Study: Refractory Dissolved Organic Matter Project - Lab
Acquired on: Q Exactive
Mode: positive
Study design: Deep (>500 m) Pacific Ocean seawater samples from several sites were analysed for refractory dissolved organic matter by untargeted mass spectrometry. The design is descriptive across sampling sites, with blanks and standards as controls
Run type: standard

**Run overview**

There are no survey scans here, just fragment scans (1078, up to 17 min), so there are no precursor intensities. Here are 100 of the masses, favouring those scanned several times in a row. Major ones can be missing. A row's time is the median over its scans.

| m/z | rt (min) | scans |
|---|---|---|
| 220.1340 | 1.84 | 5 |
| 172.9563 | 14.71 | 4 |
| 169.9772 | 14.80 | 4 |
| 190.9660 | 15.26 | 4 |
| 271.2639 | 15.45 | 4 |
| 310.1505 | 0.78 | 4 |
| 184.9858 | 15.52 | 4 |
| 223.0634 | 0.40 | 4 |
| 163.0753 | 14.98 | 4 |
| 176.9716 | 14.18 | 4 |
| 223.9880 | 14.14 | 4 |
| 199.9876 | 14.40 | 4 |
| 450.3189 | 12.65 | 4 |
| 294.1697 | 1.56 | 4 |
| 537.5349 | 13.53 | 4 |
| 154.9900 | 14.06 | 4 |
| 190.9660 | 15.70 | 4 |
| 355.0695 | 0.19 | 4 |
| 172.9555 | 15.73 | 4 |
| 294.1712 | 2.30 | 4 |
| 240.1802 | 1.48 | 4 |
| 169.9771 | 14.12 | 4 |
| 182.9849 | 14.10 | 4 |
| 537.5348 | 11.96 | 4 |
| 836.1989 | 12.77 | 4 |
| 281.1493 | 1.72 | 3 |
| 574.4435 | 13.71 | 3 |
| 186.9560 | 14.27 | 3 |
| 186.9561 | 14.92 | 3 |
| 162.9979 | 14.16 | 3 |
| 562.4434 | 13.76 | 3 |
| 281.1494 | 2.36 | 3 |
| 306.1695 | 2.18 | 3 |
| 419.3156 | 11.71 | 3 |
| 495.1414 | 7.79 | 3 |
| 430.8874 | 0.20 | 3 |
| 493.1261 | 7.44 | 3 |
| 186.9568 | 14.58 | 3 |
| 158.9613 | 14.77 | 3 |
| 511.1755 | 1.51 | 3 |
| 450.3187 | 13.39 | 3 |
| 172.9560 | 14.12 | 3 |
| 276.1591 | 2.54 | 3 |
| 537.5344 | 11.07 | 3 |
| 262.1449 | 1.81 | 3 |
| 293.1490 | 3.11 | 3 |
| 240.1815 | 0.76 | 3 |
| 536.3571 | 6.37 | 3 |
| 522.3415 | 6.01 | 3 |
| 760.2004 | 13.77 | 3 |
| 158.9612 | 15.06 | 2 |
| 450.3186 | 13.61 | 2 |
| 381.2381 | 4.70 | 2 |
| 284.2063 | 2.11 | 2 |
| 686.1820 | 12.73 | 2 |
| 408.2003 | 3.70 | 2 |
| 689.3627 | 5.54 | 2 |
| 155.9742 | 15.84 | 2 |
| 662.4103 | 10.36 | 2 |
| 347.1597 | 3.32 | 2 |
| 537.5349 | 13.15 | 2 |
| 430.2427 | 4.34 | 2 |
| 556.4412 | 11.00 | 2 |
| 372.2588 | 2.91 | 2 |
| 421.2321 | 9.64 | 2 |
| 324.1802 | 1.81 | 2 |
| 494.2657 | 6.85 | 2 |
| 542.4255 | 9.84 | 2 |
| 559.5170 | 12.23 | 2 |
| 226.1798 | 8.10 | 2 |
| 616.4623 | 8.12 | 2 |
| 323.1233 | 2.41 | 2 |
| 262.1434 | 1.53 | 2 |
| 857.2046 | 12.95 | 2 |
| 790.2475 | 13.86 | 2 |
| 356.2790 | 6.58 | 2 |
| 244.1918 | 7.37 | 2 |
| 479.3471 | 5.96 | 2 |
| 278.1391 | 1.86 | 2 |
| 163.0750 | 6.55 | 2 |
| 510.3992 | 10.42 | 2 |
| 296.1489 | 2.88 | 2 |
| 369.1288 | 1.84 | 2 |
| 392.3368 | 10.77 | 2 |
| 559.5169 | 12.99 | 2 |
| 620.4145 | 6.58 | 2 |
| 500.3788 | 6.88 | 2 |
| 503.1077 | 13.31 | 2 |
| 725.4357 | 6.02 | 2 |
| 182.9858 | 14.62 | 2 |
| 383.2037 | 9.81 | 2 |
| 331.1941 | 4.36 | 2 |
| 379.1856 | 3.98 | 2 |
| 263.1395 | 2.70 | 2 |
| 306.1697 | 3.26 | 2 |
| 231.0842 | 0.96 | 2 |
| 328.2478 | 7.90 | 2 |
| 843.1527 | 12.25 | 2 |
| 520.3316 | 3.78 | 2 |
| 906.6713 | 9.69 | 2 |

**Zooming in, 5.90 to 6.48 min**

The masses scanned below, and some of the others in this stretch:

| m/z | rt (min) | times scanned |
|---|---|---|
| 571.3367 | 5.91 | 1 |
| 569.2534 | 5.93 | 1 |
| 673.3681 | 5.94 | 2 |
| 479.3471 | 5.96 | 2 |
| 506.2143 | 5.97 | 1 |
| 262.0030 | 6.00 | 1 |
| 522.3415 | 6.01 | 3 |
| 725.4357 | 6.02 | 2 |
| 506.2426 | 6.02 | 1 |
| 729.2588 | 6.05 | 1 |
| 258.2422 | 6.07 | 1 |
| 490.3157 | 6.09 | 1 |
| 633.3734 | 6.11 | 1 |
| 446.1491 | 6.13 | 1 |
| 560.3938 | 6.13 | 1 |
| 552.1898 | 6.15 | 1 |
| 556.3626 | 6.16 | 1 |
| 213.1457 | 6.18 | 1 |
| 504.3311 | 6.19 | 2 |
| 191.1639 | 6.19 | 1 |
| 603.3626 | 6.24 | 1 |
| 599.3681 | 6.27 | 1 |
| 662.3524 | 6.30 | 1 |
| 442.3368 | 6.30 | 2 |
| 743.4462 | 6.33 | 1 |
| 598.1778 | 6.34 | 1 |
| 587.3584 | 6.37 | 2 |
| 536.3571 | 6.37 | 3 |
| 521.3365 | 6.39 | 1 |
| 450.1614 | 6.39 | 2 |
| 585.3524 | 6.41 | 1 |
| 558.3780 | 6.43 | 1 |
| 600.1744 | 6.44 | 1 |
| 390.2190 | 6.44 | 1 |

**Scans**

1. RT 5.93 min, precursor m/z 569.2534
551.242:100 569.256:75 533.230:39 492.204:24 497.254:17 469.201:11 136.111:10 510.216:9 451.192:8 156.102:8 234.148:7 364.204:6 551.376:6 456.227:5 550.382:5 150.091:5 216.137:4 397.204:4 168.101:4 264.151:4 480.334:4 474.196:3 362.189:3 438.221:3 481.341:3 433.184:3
Formula candidates: C32H39N2NaO4P+, score 0.54. The first would be C32H39N2O4P as [M+Na]+. Assuming C32H39N2NaO4P+: fragment formulas: 551.242 C32H37N2NaO3P+, 364.204 C27H26N+, 216.137 C14H18NO+, 150.091 C9H12NO+, 136.111 C9H14N+. Mass differences fit H2O to 551.242, 2 H2O to 533.230.

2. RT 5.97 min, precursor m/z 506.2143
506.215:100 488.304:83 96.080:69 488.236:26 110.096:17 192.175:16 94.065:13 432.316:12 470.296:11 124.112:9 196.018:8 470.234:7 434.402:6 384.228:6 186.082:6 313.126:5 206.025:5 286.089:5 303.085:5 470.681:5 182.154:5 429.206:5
Low-mass fragments fit 110.096 C7H12N+, 96.080 C6H10N+, 94.065 C6H8N+.

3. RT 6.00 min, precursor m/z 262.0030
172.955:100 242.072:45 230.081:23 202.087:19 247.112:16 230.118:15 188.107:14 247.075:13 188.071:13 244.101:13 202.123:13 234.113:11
Tentative composition C10H10Cl2NO3+.

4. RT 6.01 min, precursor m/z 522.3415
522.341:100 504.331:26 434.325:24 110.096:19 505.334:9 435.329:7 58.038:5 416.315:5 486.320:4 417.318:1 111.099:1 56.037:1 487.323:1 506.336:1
Tentative composition C29H48NO7+.
Annotated peaks:
  110.096 C7H12N+
  416.315 C26H42NO3+
  434.325 C26H44NO4+
  486.320 C29H44NO5+
  504.331 C29H46NO6+
  522.341 precursor

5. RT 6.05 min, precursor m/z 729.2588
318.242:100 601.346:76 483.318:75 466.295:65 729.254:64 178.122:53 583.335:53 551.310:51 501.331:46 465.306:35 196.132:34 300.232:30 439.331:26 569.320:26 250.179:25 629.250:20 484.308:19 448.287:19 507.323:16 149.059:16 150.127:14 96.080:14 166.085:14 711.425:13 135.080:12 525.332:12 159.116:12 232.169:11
Low-mass fragments fit 159.116 C12H15+, 150.127 C10H16N+, 135.080 C9H11O+, 96.080 C6H10N+.

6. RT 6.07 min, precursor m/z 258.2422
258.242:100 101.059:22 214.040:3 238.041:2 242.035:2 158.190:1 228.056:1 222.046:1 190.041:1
Tentative composition C15H32NO2+.
Annotated peaks:
  101.059 C5H9O2+
  158.190 C10H24N+
  258.242 precursor

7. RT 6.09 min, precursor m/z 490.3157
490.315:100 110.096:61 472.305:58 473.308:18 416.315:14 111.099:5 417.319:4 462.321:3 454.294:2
Tentative composition C28H44NO6+.
Annotated peaks:
  110.096 C7H12N+
  416.315 C26H42NO3+
  462.321 C27H44NO5+
  472.305 C28H42NO5+
  490.315 precursor

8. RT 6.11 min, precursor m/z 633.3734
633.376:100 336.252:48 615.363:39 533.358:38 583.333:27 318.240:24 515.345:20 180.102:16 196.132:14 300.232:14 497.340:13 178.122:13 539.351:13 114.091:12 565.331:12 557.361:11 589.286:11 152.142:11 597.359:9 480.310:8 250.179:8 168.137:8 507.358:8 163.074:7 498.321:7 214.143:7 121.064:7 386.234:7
Low-mass fragments fit 152.142 C10H18N+, 114.091 C6H12NO+.

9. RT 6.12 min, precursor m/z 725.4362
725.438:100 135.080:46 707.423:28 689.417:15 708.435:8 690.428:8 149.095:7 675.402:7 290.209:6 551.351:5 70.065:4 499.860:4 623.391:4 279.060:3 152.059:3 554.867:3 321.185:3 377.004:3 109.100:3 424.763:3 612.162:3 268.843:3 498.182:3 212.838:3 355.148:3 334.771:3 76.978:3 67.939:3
Tentative composition C41H61N2O9+.
Annotated peaks:
  70.065 C4H8N+
  109.100 C8H13+
  135.080 C9H11O+
  149.095 C10H13O+
  279.060 C12H11N2O6+
  551.351 C38H47O3+
  623.391 C38H55O7+
  689.417 C41H57N2O7+
  707.423 C41H59N2O8+
  725.438 precursor

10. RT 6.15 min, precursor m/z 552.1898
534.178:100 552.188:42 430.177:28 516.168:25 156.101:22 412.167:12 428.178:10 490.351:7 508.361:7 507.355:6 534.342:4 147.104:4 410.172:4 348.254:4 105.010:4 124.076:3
Mass differences fit H2O to 534.178, 2 H2O to 516.168. Low-mass fragments fit 156.101 C8H14NO2+.

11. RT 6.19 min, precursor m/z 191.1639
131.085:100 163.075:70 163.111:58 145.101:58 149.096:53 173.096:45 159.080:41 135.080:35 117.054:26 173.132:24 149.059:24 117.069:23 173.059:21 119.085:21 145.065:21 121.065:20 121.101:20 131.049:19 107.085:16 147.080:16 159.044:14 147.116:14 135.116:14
Tentative composition C10H23O3+. This scan alone may not settle the call.

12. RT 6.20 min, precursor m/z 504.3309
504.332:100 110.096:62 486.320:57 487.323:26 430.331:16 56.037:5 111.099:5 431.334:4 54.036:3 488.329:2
C29H46NO6+; most likely C29H45NO6 as [M+H]+. No structure assigned.
Annotated peaks:
  110.096 C7H12N+
  430.331 C27H44NO3+
  486.320 C29H44NO5+
  504.332 precursor

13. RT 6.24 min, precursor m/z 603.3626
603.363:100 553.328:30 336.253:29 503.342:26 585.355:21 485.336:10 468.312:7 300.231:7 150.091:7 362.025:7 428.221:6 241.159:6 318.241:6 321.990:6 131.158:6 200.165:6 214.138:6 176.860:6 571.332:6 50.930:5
Tentative composition C33H51N2O8+.

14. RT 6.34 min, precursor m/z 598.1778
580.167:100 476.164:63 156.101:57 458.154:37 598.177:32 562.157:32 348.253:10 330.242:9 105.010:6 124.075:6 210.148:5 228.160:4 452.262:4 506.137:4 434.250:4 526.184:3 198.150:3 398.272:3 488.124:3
Mass differences fit H2O to 580.167, 2 H2O to 562.157. Low-mass fragments fit 156.101 C8H14NO2+, 124.075 C7H10NO+.

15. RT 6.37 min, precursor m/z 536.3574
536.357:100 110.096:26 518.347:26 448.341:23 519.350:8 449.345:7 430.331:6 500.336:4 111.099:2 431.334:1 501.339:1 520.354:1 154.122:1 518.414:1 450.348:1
Tentative composition C30H50NO7+.
Annotated peaks:
  110.096 C7H12N+
  430.331 C27H44NO3+
  448.341 C27H46NO4+
  500.336 C30H46NO5+
  518.347 C30H48NO6+
  536.357 precursor

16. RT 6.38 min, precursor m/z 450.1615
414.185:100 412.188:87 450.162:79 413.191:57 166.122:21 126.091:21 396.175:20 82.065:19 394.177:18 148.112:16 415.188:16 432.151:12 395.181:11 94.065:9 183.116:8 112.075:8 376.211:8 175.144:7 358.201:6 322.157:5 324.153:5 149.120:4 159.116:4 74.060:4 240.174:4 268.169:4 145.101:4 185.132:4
Mass differences fit H2O to 432.151. Low-mass fragments fit 166.122 C10H16NO+, 148.112 C10H14N+, 126.091 C7H12NO+, 112.075 C6H10NO+, 94.065 C6H8N+, 82.065 C5H8N+.

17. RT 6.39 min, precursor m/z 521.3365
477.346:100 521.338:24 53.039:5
Ion formula C32H45N2O4+; adduct and structure open.
Annotated peaks:
  53.039 C4H5+
  477.346 C31H45N2O2+
  521.338 precursor

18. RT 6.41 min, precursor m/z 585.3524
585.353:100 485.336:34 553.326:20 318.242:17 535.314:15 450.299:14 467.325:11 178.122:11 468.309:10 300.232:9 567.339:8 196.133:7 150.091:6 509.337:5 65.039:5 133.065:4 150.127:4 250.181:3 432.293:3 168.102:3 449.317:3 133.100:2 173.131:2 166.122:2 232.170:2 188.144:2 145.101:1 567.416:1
Tentative composition C33H49N2O7+.
Annotated peaks:
  65.039 C5H5+
  133.065 C9H9O+
  133.100 C10H13+
  150.091 C9H12NO+
  150.127 C10H16N+
  166.122 C10H16NO+
  168.102 C9H14NO2+
  173.131 C13H17+
  178.122 C11H16NO+
  188.144 C13H18N+
  196.133 C11H18NO2+
  232.170 C15H22NO+
  300.232 C20H30NO+
  318.242 C20H32NO2+
  450.299 C29H40NO3+
  467.325 C29H43N2O3+
  468.309 C29H42NO4+
  485.336 C29H45N2O4+
  509.337 C31H45N2O4+
  535.314 C32H43N2O5+
  553.326 C32H45N2O6+
  567.339 C33H47N2O6+
  585.353 precursor

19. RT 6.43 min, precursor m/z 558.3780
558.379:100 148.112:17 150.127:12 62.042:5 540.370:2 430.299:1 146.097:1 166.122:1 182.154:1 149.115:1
Low-mass fragments fit 150.127 C10H16N+, 148.112 C10H14N+.

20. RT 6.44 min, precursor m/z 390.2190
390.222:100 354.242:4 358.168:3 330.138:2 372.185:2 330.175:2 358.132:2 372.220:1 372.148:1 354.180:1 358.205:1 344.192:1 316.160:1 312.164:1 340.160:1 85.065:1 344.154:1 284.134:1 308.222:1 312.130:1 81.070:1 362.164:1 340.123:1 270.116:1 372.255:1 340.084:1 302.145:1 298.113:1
Mass differences fit HCl to 354.242. Low-mass fragments fit 85.065 C5H9O+, 81.070 C6H9+.

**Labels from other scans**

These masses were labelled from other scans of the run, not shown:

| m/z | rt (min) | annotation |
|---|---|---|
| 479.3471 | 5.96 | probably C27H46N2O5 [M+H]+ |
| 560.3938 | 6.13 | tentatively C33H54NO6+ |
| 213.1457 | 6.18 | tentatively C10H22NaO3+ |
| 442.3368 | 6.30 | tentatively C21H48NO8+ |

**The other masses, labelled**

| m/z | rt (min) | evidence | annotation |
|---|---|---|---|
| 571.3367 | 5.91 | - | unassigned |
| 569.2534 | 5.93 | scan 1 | unassigned |
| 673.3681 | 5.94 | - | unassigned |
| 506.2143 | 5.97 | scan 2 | unassigned |
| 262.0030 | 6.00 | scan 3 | tentatively C10H10Cl2NO3+ |
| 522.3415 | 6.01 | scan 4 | tentatively C29H48NO7+ |
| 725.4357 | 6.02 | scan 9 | tentatively C41H61N2O9+ |
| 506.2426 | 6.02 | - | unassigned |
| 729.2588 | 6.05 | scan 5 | unassigned |
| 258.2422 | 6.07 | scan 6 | tentatively C15H32NO2+ |
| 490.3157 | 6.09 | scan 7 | tentatively C28H44NO6+ |
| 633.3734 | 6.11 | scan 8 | unassigned |
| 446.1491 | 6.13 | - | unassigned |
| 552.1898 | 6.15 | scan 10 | unassigned |
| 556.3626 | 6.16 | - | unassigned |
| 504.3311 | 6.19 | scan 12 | probably C29H45NO6 [M+H]+ |
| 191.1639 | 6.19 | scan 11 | tentatively C10H23O3+ |
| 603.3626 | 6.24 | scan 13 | tentatively C33H51N2O8+ |
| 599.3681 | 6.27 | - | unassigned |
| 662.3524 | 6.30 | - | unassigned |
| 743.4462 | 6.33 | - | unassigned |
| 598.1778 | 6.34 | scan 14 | unassigned |
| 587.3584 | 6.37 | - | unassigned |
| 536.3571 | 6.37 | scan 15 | tentatively C30H50NO7+ |
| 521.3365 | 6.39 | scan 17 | C32H45N2O4+ |
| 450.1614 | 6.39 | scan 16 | unassigned |
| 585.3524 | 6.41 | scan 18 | tentatively C33H49N2O7+ |
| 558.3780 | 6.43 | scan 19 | unassigned |
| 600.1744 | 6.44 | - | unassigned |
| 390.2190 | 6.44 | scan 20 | unassigned |